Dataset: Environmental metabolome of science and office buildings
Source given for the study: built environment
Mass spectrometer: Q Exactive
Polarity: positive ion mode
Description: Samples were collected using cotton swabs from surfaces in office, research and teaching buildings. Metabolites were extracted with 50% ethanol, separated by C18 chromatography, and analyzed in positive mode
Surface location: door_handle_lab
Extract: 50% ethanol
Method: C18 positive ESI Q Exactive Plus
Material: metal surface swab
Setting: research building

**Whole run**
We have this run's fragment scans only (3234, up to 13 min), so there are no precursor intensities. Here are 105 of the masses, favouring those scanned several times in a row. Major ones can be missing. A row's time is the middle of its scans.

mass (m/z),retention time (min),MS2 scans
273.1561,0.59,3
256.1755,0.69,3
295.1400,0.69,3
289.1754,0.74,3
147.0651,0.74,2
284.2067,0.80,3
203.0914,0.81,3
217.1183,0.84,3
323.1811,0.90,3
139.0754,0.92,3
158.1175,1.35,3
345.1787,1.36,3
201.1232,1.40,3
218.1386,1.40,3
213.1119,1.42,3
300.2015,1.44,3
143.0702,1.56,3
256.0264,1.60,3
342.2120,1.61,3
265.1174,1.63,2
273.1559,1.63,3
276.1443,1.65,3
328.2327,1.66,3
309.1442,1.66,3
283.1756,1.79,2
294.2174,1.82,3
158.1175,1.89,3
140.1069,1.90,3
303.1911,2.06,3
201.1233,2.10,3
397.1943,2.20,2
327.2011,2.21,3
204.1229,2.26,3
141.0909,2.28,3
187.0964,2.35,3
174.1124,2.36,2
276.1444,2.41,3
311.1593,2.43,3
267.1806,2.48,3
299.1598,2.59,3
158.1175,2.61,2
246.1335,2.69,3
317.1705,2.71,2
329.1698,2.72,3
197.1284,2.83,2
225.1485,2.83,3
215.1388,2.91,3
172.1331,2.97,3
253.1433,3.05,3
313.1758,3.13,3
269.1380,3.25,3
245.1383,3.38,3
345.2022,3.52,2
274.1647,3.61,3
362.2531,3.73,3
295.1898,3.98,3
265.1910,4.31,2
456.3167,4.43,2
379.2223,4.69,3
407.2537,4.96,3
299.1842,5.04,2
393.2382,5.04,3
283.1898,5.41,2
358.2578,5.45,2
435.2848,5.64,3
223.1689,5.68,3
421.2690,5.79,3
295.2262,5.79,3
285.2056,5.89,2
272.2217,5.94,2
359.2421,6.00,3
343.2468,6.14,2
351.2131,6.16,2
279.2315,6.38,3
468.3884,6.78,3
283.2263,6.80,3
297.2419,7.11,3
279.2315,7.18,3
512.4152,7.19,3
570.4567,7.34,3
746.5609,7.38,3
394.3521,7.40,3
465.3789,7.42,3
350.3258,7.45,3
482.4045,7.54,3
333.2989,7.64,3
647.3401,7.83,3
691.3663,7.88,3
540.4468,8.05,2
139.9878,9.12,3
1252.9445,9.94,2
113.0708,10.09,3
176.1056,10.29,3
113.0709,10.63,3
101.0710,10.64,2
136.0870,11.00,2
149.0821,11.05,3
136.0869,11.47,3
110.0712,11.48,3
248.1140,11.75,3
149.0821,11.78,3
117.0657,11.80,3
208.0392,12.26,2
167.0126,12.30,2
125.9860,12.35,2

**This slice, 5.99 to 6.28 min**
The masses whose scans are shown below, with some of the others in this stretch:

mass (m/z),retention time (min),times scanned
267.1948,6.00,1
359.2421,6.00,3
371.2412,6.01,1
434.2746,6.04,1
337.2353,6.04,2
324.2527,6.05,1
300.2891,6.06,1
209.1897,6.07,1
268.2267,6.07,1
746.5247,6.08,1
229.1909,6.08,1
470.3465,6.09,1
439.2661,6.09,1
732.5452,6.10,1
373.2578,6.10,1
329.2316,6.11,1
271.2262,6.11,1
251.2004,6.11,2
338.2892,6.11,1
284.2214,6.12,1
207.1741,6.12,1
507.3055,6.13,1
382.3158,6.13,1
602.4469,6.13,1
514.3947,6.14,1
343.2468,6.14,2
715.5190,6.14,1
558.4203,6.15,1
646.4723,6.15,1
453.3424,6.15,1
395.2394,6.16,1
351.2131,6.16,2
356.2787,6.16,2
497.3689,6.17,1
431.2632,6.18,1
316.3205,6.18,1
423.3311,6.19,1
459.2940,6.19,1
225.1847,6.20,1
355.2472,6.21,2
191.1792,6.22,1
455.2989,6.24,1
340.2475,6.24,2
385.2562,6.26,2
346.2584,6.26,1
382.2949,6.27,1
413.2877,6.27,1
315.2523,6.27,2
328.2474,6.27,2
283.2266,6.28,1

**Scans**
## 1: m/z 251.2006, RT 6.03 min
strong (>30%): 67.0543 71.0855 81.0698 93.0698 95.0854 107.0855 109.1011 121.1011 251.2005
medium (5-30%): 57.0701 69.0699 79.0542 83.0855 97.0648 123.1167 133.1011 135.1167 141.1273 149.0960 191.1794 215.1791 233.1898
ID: Ion formula C16H27O2+; adduct and structure open. Estimated probability 1.00. Likely class: Fatty Acyls.
Fragment ions: m/z 251.2005 precursor | m/z 233.1898 C16H25O+ loss of H2O | m/z 215.1791 C16H23+ loss of 2 H2O | m/z 191.1794 C14H23+ loss of C2H4O2 | m/z 149.0960 C10H13O+ loss of C6H14O | m/z 141.1273 C9H17O+ loss of C7H10O | m/z 135.1167 C10H15+ loss of C6H12O2 | m/z 133.1011 C10H13+ loss of C6H14O2 | m/z 123.1167 C9H15+ loss of C7H12O2 | m/z 121.1011 C9H13+ loss of C7H14O2 | m/z 109.1011 C8H13+ loss of C8H14O2 | m/z 107.0855 C8H11+ loss of C8H16O2 | m/z 97.0648 C6H9O+ loss of C10H18O | m/z 95.0854 C7H11+ loss of C9H16O2 | m/z 93.0698 C7H9+ loss of C9H18O2 | m/z 83.0855 C6H11+ loss of C10H16O2 | m/z 81.0698 C6H9+ loss of C10H18O2 | m/z 79.0542 C6H7+ loss of C10H20O2 | m/z 71.0855 C5H11+ loss of C11H16O2 | m/z 69.0699 C5H9+ loss of C11H18O2 | m/z 67.0543 C5H7+ loss of C11H20O2 | m/z 57.0701 C4H9+ loss of C12H18O2

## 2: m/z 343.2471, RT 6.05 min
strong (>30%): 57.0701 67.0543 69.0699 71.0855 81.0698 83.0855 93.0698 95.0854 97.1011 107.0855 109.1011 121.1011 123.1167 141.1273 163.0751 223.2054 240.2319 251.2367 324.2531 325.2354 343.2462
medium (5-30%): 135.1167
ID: Ion formula probably C19H35O5+. Estimated probability 0.82.
Fragment ions: m/z 343.2462 precursor | m/z 251.2367 C17H31O+ loss of C2H4O4 | m/z 223.2054 C15H27O+ loss of C4H8O4 | m/z 163.0751 C10H11O2+ | m/z 141.1273 C9H17O+ | m/z 135.1167 C10H15+ | m/z 123.1167 C9H15+ | m/z 121.1011 C9H13+ | m/z 109.1011 C8H13+ | m/z 107.0855 C8H11+ | m/z 97.1011 C7H13+ | m/z 95.0854 C7H11+ | m/z 93.0698 C7H9+ | m/z 83.0855 C6H11+ | m/z 81.0698 C6H9+ | m/z 71.0855 C5H11+ | m/z 69.0699 C5H9+ | m/z 67.0543 C5H7+ | m/z 57.0701 C4H9+

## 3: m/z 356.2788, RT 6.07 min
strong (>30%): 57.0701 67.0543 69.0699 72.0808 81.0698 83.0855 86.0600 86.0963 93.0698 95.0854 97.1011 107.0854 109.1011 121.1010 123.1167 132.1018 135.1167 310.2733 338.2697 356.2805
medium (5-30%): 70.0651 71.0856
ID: Likely formula C20H37NO4 ([M+H]+, ion C20H38NO4+). Estimated probability 0.84.
Fragment ions: m/z 356.2805 precursor | m/z 338.2697 C20H36NO3+ loss of H2O | m/z 310.2733 C19H36NO2+ loss of CH2O2 | m/z 135.1167 C10H15+ | m/z 132.1018 C6H14NO2+ | m/z 123.1167 C9H15+ | m/z 121.1010 C9H13+ | m/z 109.1011 C8H13+ | m/z 107.0854 C8H11+ | m/z 97.1011 C7H13+ | m/z 95.0854 C7H11+ | m/z 93.0698 C7H9+ | m/z 86.0963 C5H12N+ | m/z 86.0600 C4H8NO+ | m/z 83.0855 C6H11+ | m/z 81.0698 C6H9+ | m/z 72.0808 C4H10N+ | m/z 71.0856 C5H11+ | m/z 70.0651 C4H8N+ | m/z 69.0699 C5H9+ | m/z 67.0543 C5H7+ | m/z 57.0701 C4H9+

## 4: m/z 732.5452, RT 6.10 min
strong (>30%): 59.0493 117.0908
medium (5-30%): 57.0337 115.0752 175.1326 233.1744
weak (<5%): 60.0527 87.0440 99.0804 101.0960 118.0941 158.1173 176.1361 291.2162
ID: Best structure, with high confidence: PPG (12), CC(O)COC(C)COC(C)COC(C)COC(C)COC(C)COC(C)COC(C)COC(C)COC(C)COC(C)COC(C)CO (C36H74O13, [M+NH4]+). Estimated probability 0.95. Likely class: Organooxygen compounds.
Fragment ions: m/z 233.1744 C12H25O4+ | m/z 175.1326 C9H19O3+ | m/z 117.0908 C6H13O2+ | m/z 115.0752 C6H11O2+ | m/z 59.0493 C3H7O+ | m/z 57.0337 C3H5O+
Structure candidates for C36H74O13 [M+NH4]+, most likely first: PPG (12), CC(O)COC(C)COC(C)COC(C)COC(C)COC(C)COC(C)COC(C)COC(C)COC(C)COC(C)COC(C)CO 0.95 | other 0.05

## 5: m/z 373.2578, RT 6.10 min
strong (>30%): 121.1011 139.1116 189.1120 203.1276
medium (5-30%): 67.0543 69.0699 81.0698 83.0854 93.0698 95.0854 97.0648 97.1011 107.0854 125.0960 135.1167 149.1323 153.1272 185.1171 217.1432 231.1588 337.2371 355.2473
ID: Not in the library, but it fragments like FA 14:1 offset by +146.0579 = +C6H10O4. Ion C20H37O6+, neutral C20H36O6. Treat the relationship as a lead only.
Fragment ions: m/z 355.2473 C20H35O5+ loss of H2O | m/z 337.2371 C20H33O4+ loss of 2 H2O | m/z 231.1588 C12H23O4+ loss of C8H14O2 | m/z 217.1432 C11H21O4+ loss of C9H16O2 | m/z 203.1276 C10H19O4+ loss of C10H18O2 | m/z 153.1272 C10H17O+ | m/z 149.1323 C11H17+ | m/z 139.1116 C9H15O+ | m/z 135.1167 C10H15+ | m/z 125.0960 C8H13O+ | m/z 121.1011 C9H13+ | m/z 107.0854 C8H11+ | m/z 97.1011 C7H13+ | m/z 97.0648 C6H9O+ | m/z 95.0854 C7H11+ | m/z 93.0698 C7H9+ | m/z 83.0854 C6H11+ | m/z 81.0698 C6H9+ | m/z 69.0699 C5H9+ | m/z 67.0543 C5H7+

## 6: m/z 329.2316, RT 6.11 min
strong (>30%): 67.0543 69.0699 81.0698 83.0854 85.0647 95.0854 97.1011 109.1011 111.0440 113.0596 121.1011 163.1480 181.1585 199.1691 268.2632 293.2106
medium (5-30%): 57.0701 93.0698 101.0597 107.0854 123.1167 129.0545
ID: Ion formula C18H33O5+; adduct and structure open. Estimated probability 0.98.
Fragment ions: m/z 293.2106 C18H29O3+ loss of 2 H2O | m/z 199.1691 C12H23O2+ loss of C6H10O3 | m/z 181.1585 C12H21O+ loss of C6H12O4 | m/z 163.1480 C12H19+ loss of C6H14O5 | m/z 129.0545 C6H9O3+ | m/z 123.1167 C9H15+ | m/z 121.1011 C9H13+ | m/z 113.0596 C6H9O2+ | m/z 111.0440 C6H7O2+ | m/z 109.1011 C8H13+ | m/z 107.0854 C8H11+ | m/z 101.0597 C5H9O2+ | m/z 97.1011 C7H13+ | m/z 95.0854 C7H11+ | m/z 93.0698 C7H9+ | m/z 85.0647 C5H9O+ | m/z 83.0854 C6H11+ | m/z 81.0698 C6H9+ | m/z 69.0699 C5H9+ | m/z 67.0543 C5H7+ | m/z 57.0701 C4H9+

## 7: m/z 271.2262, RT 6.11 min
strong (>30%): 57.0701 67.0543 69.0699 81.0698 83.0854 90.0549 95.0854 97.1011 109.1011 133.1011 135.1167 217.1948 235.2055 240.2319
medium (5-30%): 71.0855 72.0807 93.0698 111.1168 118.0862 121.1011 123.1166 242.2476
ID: Ion formula C16H31O3+; adduct and structure open. Estimated probability 0.95.
Fragment ions: m/z 235.2055 C16H27O+ loss of 2 H2O | m/z 217.1948 C16H25+ loss of 3 H2O | m/z 135.1167 C10H15+ | m/z 133.1011 C10H13+ | m/z 123.1166 C9H15+ loss of C7H16O3 | m/z 121.1011 C9H13+ | m/z 111.1168 C8H15+ loss of C8H16O3 | m/z 109.1011 C8H13+ loss of C8H18O3 | m/z 97.1011 C7H13+ loss of C9H18O3 | m/z 95.0854 C7H11+ loss of C9H20O3 | m/z 93.0698 C7H9+ | m/z 83.0854 C6H11+ loss of C10H20O3 | m/z 81.0698 C6H9+ loss of C10H22O3 | m/z 71.0855 C5H11+ | m/z 69.0699 C5H9+ | m/z 67.0543 C5H7+ | m/z 57.0701 C4H9+

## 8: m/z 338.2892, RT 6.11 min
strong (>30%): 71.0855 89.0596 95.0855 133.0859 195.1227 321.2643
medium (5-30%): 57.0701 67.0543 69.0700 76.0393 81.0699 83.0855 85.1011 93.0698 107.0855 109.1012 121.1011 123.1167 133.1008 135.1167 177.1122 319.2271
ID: Ion formula C17H40NO5+; adduct and structure open. Estimated probability 0.99. Likely class: Organooxygen compounds.
Fragment ions: m/z 321.2643 C17H37O5+ loss of NH3 | m/z 195.1227 C8H19O5+ loss of C9H21N | m/z 135.1167 C10H15+ | m/z 133.1008 C10H13+ | m/z 123.1167 C9H15+ | m/z 121.1011 C9H13+ | m/z 109.1012 C8H13+ | m/z 107.0855 C8H11+ | m/z 95.0855 C7H11+ | m/z 93.0698 C7H9+ | m/z 85.1011 C6H13+ | m/z 83.0855 C6H11+ | m/z 81.0699 C6H9+ | m/z 71.0855 C5H11+ | m/z 69.0700 C5H9+ | m/z 67.0543 C5H7+ | m/z 57.0701 C4H9+

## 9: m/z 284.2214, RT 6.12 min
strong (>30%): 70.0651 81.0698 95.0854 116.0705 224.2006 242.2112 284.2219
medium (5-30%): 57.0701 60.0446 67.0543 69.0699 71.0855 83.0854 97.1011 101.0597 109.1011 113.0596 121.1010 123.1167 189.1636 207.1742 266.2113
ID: Ion formula C16H30NO3+; adduct and structure open. Estimated probability 0.99.
Fragment ions: m/z 284.2219 precursor | m/z 266.2113 C16H28NO2+ loss of H2O | m/z 242.2112 C14H28NO2+ loss of C2H2O | m/z 224.2006 C14H26NO+ loss of C2H4O2 | m/z 207.1742 C14H23O+ loss of C2H7NO2 | m/z 189.1636 C14H21+ | m/z 123.1167 C9H15+ loss of C7H15NO3 | m/z 121.1010 C9H13+ loss of C7H17NO3 | m/z 116.0705 C5H10NO2+ loss of C11H20O | m/z 113.0596 C6H9O2+ loss of C10H21NO | m/z 109.1011 C8H13+ loss of C8H17NO3 | m/z 101.0597 C5H9O2+ loss of C11H21NO | m/z 97.1011 C7H13+ loss of C9H17NO3 | m/z 95.0854 C7H11+ loss of C9H19NO3 | m/z 83.0854 C6H11+ | m/z 81.0698 C6H9+ | m/z 71.0855 C5H11+ | m/z 70.0651 C4H8N+ | m/z 69.0699 C5H9+ | m/z 67.0543 C5H7+ | m/z 60.0446 C2H6NO+ | m/z 57.0701 C4H9+

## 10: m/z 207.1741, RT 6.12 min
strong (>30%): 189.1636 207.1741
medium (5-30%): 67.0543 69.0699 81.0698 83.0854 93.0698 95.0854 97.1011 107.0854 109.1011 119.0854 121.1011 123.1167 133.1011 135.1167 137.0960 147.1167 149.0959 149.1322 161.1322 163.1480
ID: Ion formula C14H23O+; adduct and structure open. Estimated probability 1.00.
Fragment ions: m/z 207.1741 precursor | m/z 189.1636 C14H21+ loss of H2O | m/z 163.1480 C12H19+ loss of C2H4O | m/z 161.1322 C12H17+ loss of C2H6O | m/z 149.1322 C11H17+ loss of C3H6O | m/z 149.0959 C10H13O+ loss of C4H10 | m/z 147.1167 C11H15+ loss of C3H8O | m/z 137.0960 C9H13O+ loss of C5H10 | m/z 135.1167 C10H15+ loss of C4H8O | m/z 133.1011 C10H13+ loss of C4H10O | m/z 123.1167 C9H15+ loss of C5H8O | m/z 121.1011 C9H13+ loss of C5H10O | m/z 119.0854 C9H11+ loss of C5H12O | m/z 109.1011 C8H13+ loss of C6H10O | m/z 107.0854 C8H11+ loss of C6H12O | m/z 97.1011 C7H13+ loss of C7H10O | m/z 95.0854 C7H11+ loss of C7H12O | m/z 93.0698 C7H9+ loss of C7H14O | m/z 83.0854 C6H11+ loss of C8H12O | m/z 81.0698 C6H9+ loss of C8H14O | m/z 69.0699 C5H9+ loss of C9H14O | m/z 67.0543 C5H7+ loss of C9H16O

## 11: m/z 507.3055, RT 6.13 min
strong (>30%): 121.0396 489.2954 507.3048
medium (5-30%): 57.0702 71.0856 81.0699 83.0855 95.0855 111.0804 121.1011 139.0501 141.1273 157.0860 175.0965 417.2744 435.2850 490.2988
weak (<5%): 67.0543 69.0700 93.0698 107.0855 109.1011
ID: Ion formula probably C27H43N2O7+. Estimated probability 0.85.
Fragment ions: m/z 507.3048 precursor | m/z 489.2954 C27H41N2O6+ loss of H2O | m/z 435.2850 C24H39N2O5+ loss of C3H4O2 | m/z 417.2744 C24H37N2O4+ loss of C3H6O3 | m/z 175.0965 C8H15O4+ | m/z 157.0860 C8H13O3+ | m/z 141.1273 C9H17O+ | m/z 139.0501 C6H7N2O2+ | m/z 121.1011 C9H13+ | m/z 121.0396 C6H5N2O+ | m/z 111.0804 C7H11O+ | m/z 109.1011 C8H13+ | m/z 95.0855 C7H11+ | m/z 93.0698 C7H9+ | m/z 83.0855 C6H11+ | m/z 81.0699 C6H9+ | m/z 71.0856 C5H11+ | m/z 69.0700 C5H9+ | m/z 67.0543 C5H7+ | m/z 57.0702 C4H9+

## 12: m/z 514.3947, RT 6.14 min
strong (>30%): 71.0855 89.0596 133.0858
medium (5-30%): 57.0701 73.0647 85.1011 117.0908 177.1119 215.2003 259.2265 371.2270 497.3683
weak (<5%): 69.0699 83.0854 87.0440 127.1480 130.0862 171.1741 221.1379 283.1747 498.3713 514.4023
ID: Likely formula C25H52O9 ([M+NH4]+, ion C25H56NO9+). Estimated probability 0.95. Likely class: Organooxygen compounds.
Fragment ions: m/z 497.3683 C25H53O9+ loss of NH3 | m/z 371.2270 C16H35O9+ loss of C9H21N | m/z 259.2265 C15H31O3+ | m/z 221.1379 C10H21O5+ | m/z 215.2003 C13H27O2+ | m/z 177.1119 C8H17O4+ | m/z 171.1741 C11H23O+ | m/z 133.0858 C6H13O3+ | m/z 127.1480 C9H19+ | m/z 117.0908 C6H13O2+ | m/z 89.0596 C4H9O2+ | m/z 87.0440 C4H7O2+ | m/z 85.1011 C6H13+ | m/z 73.0647 C4H9O+ | m/z 71.0855 C5H11+ | m/z 57.0701 C4H9+
Structure candidates for C25H52O9 [M+NH4]+, most likely first: CCCCCCCCCOCCOCCOCCOCCOCCOCCOCCOCCO 0.46 | CC(C)CCCCCCOCCOCCOCCOCCOCCOCCOCCOCCO (in silico) 0.03 | other 0.51

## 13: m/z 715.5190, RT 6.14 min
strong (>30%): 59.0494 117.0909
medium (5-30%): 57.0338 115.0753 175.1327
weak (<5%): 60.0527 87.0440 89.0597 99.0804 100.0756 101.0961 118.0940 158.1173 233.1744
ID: Comes out with scan 4, and the two masses fit one molecule, C36H74O13, as [M+NH4]+ there and [M+H]+ here. [M+H]+ of C36H74O13; probably PPG (12), CC(O)COC(C)COC(C)COC(C)COC(C)COC(C)COC(C)COC(C)COC(C)COC(C)COC(C)COC(C)CO or a near isomer. Estimated probability 0.90. Likely class: Organooxygen compounds.
Fragment ions: m/z 175.1327 C9H19O3+ | m/z 117.0909 C6H13O2+ | m/z 115.0753 C6H11O2+ | m/z 59.0494 C3H7O+ | m/z 57.0338 C3H5O+
Structure candidates for C36H74O13 [M+H]+, most likely first: PPG (12), CC(O)COC(C)COC(C)COC(C)COC(C)COC(C)COC(C)COC(C)COC(C)COC(C)COC(C)COC(C)CO 0.44 | other 0.56

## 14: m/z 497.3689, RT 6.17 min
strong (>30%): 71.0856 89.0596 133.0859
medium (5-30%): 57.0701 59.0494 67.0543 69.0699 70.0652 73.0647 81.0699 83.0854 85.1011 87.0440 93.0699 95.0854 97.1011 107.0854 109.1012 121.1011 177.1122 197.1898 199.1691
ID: Elutes with scan 12, and together they fit one molecule, C25H52O9, as [M+NH4]+ there and [M+H]+ here. The ion is then C25H53O9+.
Fragment ions: m/z 199.1691 C12H23O2+ | m/z 197.1898 C13H25O+ | m/z 177.1122 C8H17O4+ | m/z 133.0859 C6H13O3+ | m/z 121.1011 C9H13+ | m/z 109.1012 C8H13+ | m/z 107.0854 C8H11+ | m/z 97.1011 C7H13+ | m/z 95.0854 C7H11+ | m/z 93.0699 C7H9+ | m/z 89.0596 C4H9O2+ | m/z 87.0440 C4H7O2+ | m/z 85.1011 C6H13+ | m/z 83.0854 C6H11+ | m/z 81.0699 C6H9+ | m/z 73.0647 C4H9O+ | m/z 71.0856 C5H11+ | m/z 69.0699 C5H9+ | m/z 67.0543 C5H7+ | m/z 59.0494 C3H7O+ | m/z 57.0701 C4H9+

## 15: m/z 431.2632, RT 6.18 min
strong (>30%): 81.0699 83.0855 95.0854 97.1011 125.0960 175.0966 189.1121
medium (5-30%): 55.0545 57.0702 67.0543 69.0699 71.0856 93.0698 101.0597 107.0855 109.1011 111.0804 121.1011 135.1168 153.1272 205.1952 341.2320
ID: Ion formula probably C22H39O8+. Estimated probability 0.59.
Fragment ions: m/z 341.2320 C19H33O5+ loss of C3H6O3 | m/z 205.1952 C15H25+ | m/z 189.1121 C9H17O4+ | m/z 175.0966 C8H15O4+ | m/z 153.1272 C10H17O+ | m/z 135.1168 C10H15+ | m/z 125.0960 C8H13O+ | m/z 121.1011 C9H13+ | m/z 111.0804 C7H11O+ | m/z 109.1011 C8H13+ | m/z 107.0855 C8H11+ | m/z 101.0597 C5H9O2+ | m/z 97.1011 C7H13+ | m/z 95.0854 C7H11+ | m/z 93.0698 C7H9+ | m/z 83.0855 C6H11+ | m/z 81.0699 C6H9+ | m/z 71.0856 C5H11+ | m/z 69.0699 C5H9+ | m/z 67.0543 C5H7+ | m/z 57.0702 C4H9+ | m/z 55.0545 C4H7+

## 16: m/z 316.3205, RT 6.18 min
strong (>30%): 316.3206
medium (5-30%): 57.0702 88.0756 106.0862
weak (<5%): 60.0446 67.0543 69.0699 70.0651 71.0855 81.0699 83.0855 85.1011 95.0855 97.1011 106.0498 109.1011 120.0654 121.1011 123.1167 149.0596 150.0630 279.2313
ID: Ion formula probably C19H42NO2+. Estimated probability 0.86.
Fragment ions: m/z 316.3206 precursor | m/z 123.1167 C9H15+ | m/z 121.1011 C9H13+ | m/z 109.1011 C8H13+ | m/z 106.0862 C4H12NO2+ | m/z 97.1011 C7H13+ | m/z 95.0855 C7H11+ | m/z 88.0756 C4H10NO+ | m/z 85.1011 C6H13+ | m/z 83.0855 C6H11+ | m/z 81.0699 C6H9+ | m/z 71.0855 C5H11+ | m/z 70.0651 C4H8N+ | m/z 69.0699 C5H9+ | m/z 67.0543 C5H7+ | m/z 60.0446 C2H6NO+ | m/z 57.0702 C4H9+
Structure candidates, most likely first: Methyl stearate, CCCCCCCCCCCCCCCCCC(=O)OC as [M+NH4]+ 0.25 | FA 19:0, CCCCCCCCCCCCCCCCCCC(=O)O as [M+NH4]+ 0.17 | 2-[2-hydroxyethyl(pentadecyl)amino]ethanol, CCCCCCCCCCCCCCCN(CCO)CCO as [M+H]+ 0.08 | other 0.50

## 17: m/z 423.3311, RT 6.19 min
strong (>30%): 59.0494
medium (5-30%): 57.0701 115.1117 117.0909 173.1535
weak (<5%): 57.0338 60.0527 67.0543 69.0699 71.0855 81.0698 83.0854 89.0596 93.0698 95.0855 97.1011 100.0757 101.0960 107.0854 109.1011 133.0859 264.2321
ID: Level 3: related to the [M+H]+ ion of PPG (7), CC(O)COC(C)COC(C)COC(C)COC(C)COC(C)COC(C)CO, with +CH2 -O (-1.9793 Da). That gives C22H46O7 ([M+H]+). Treat the relationship as a lead only.
Fragment ions: m/z 173.1535 C10H21O2+ | m/z 117.0909 C6H13O2+ | m/z 115.1117 C7H15O+ | m/z 97.1011 C7H13+ | m/z 89.0596 C4H9O2+ | m/z 59.0494 C3H7O+ | m/z 57.0701 C4H9+ | m/z 57.0338 C3H5O+

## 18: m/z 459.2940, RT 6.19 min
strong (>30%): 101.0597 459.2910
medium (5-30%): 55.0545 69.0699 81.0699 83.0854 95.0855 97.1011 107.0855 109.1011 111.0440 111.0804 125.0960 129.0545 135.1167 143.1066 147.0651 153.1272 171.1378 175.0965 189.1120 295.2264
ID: Formula candidates: C24H43O8+, score 0.75. If right, neutral C24H42O8, [M+H]+. Assuming C24H43O8+: fragment formulas: 295.2264 C18H31O3+, 189.1120 C9H17O4+, 175.0965 C8H15O4+, 171.1378 C10H19O2+, 153.1272 C10H17O+, 147.0651 C6H11O4+, 143.1066 C8H15O2+, 135.1167 C10H15+, 129.0545 C6H9O3+, 125.0960 C8H13O+, 111.0804 C7H11O+, 111.0440 C6H7O2+, 109.1011 C8H13+, 107.0855 C8H11+, 101.0597 C5H9O2+, 97.1011 C7H13+, 95.0855 C7H11+, 83.0854 C6H11+, 81.0699 C6H9+, 69.0699 C5H9+, 55.0545 C4H7+. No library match.

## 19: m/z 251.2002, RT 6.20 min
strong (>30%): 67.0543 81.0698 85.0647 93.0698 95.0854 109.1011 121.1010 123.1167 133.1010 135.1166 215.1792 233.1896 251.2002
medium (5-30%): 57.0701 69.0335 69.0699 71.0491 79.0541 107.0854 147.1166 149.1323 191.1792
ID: Ion formula C16H27O2+; adduct and structure open. Estimated probability 1.00. Likely class: Fatty Acyls.
Fragment ions: m/z 251.2002 precursor | m/z 233.1896 C16H25O+ loss of H2O | m/z 215.1792 C16H23+ loss of 2 H2O | m/z 191.1792 C14H23+ loss of C2H4O2 | m/z 149.1323 C11H17+ loss of C5H10O2 | m/z 147.1166 C11H15+ loss of C5H12O2 | m/z 135.1166 C10H15+ loss of C6H12O2 | m/z 133.1010 C10H13+ loss of C6H14O2 | m/z 123.1167 C9H15+ loss of C7H12O2 | m/z 121.1010 C9H13+ loss of C7H14O2 | m/z 109.1011 C8H13+ loss of C8H14O2 | m/z 107.0854 C8H11+ loss of C8H16O2 | m/z 95.0854 C7H11+ loss of C9H16O2 | m/z 93.0698 C7H9+ loss of C9H18O2 | m/z 85.0647 C5H9O+ loss of C11H18O | m/z 81.0698 C6H9+ loss of C10H18O2 | m/z 79.0541 C6H7+ loss of C10H20O2 | m/z 71.0491 C4H7O+ loss of C12H20O | m/z 69.0699 C5H9+ loss of C11H18O2 | m/z 69.0335 C4H5O+ loss of C12H22O | m/z 67.0543 C5H7+ loss of C11H20O2 | m/z 57.0701 C4H9+ loss of C12H18O2

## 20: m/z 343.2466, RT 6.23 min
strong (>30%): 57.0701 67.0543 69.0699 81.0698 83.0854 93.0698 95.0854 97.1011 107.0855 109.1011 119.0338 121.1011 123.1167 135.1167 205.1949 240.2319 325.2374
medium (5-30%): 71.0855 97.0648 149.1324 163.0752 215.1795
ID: Low-mass fragments fit 149.1324 C11H17+, 135.1167 C10H15+, 123.1167 C9H15+, 121.1011 C9H13+, 119.0338 C4H7O4+, 109.1011 C8H13+, 107.0855 C8H11+, 97.1011 C7H13+, 97.0648 C6H9O+, 95.0854 C7H11+, 93.0698 C7H9+, 83.0854 C6H11+, 81.0698 C6H9+, 71.0855 C5H11+, 69.0699 C5H9+, 67.0543 C5H7+, 57.0701 C4H9+. No formula scored well. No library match.

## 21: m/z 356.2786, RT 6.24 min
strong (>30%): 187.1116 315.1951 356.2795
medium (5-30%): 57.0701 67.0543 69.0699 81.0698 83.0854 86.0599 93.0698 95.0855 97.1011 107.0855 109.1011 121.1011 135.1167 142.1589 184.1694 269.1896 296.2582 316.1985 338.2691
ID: Ion formula probably C20H38NO4+. A better scan would help confirm this. Estimated probability 0.81.
Fragment ions: m/z 356.2795 precursor | m/z 338.2691 C20H36NO3+ loss of H2O | m/z 296.2582 C18H34NO2+ loss of C2H4O2 | m/z 187.1116 C13H15O+ | m/z 184.1694 C11H22NO+ loss of C9H16O3 | m/z 142.1589 C9H20N+ | m/z 135.1167 C10H15+ | m/z 121.1011 C9H13+ | m/z 109.1011 C8H13+ | m/z 107.0855 C8H11+ | m/z 97.1011 C7H13+ | m/z 95.0855 C7H11+ | m/z 93.0698 C7H9+ | m/z 86.0599 C4H8NO+ | m/z 83.0854 C6H11+ | m/z 81.0698 C6H9+ | m/z 69.0699 C5H9+ | m/z 67.0543 C5H7+ | m/z 57.0701 C4H9+

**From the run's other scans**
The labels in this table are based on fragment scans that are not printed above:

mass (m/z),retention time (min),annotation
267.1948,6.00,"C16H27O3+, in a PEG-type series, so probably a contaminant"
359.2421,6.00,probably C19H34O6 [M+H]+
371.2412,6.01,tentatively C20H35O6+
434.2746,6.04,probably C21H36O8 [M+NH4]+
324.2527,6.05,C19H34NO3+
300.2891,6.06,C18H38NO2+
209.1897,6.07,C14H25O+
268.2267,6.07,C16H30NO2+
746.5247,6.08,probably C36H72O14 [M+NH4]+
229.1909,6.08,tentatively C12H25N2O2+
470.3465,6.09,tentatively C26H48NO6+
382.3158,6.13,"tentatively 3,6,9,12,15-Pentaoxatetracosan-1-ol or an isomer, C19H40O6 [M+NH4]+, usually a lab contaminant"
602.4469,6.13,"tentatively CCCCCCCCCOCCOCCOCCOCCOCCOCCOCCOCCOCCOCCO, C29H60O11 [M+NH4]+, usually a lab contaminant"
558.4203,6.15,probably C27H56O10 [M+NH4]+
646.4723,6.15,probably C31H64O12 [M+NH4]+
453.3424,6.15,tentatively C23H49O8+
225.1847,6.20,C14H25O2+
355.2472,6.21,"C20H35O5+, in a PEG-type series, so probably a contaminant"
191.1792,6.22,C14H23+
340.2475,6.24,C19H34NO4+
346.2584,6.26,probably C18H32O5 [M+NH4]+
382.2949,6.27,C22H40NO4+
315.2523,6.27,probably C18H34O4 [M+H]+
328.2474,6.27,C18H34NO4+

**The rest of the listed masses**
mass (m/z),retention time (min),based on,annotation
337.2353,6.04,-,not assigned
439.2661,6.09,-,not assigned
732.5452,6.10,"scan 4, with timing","probably [M+NH4]+ of the molecule that gives 715.5190 (likely PPG (12) or an isomer), usually a lab contaminant"
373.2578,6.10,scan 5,C20H37O6+
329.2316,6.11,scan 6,C18H33O5+
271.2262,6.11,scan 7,C16H31O3+
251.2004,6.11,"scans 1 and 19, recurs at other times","C16H27O2+ (perhaps background, or a peak's tail)"
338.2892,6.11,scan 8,C17H40NO5+
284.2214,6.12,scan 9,C16H30NO3+
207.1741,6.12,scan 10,C14H23O+
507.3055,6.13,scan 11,tentatively C27H43N2O7+
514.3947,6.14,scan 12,probably C25H52O9 [M+NH4]+
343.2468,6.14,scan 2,tentatively C19H35O5+
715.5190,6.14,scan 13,"likely PPG (12) or an isomer, C36H74O13 [M+H]+, usually a lab contaminant"
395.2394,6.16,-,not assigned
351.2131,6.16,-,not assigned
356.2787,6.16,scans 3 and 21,probably C20H37NO4 [M+H]+
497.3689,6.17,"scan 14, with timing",probably [M+H]+ of the molecule that gives 514.3947 (C25H52O9)
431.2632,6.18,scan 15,tentatively C22H39O8+
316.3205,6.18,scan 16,tentatively C19H42NO2+
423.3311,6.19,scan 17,probably C22H46O7 [M+H]+
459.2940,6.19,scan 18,not assigned
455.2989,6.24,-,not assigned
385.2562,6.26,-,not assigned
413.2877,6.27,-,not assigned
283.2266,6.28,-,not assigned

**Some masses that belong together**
- At 6.14 min, 2 masses probably come from one molecule, C25H52O9: 514.3947 [M+NH4]+ and 497.3689 [M+H]+.
- At 6.14 min, 2 masses probably come from one molecule, likely PPG (12) or an isomer (C36H74O13), usually a lab contaminant: 715.5190 [M+H]+ and 732.5452 [M+NH4]+.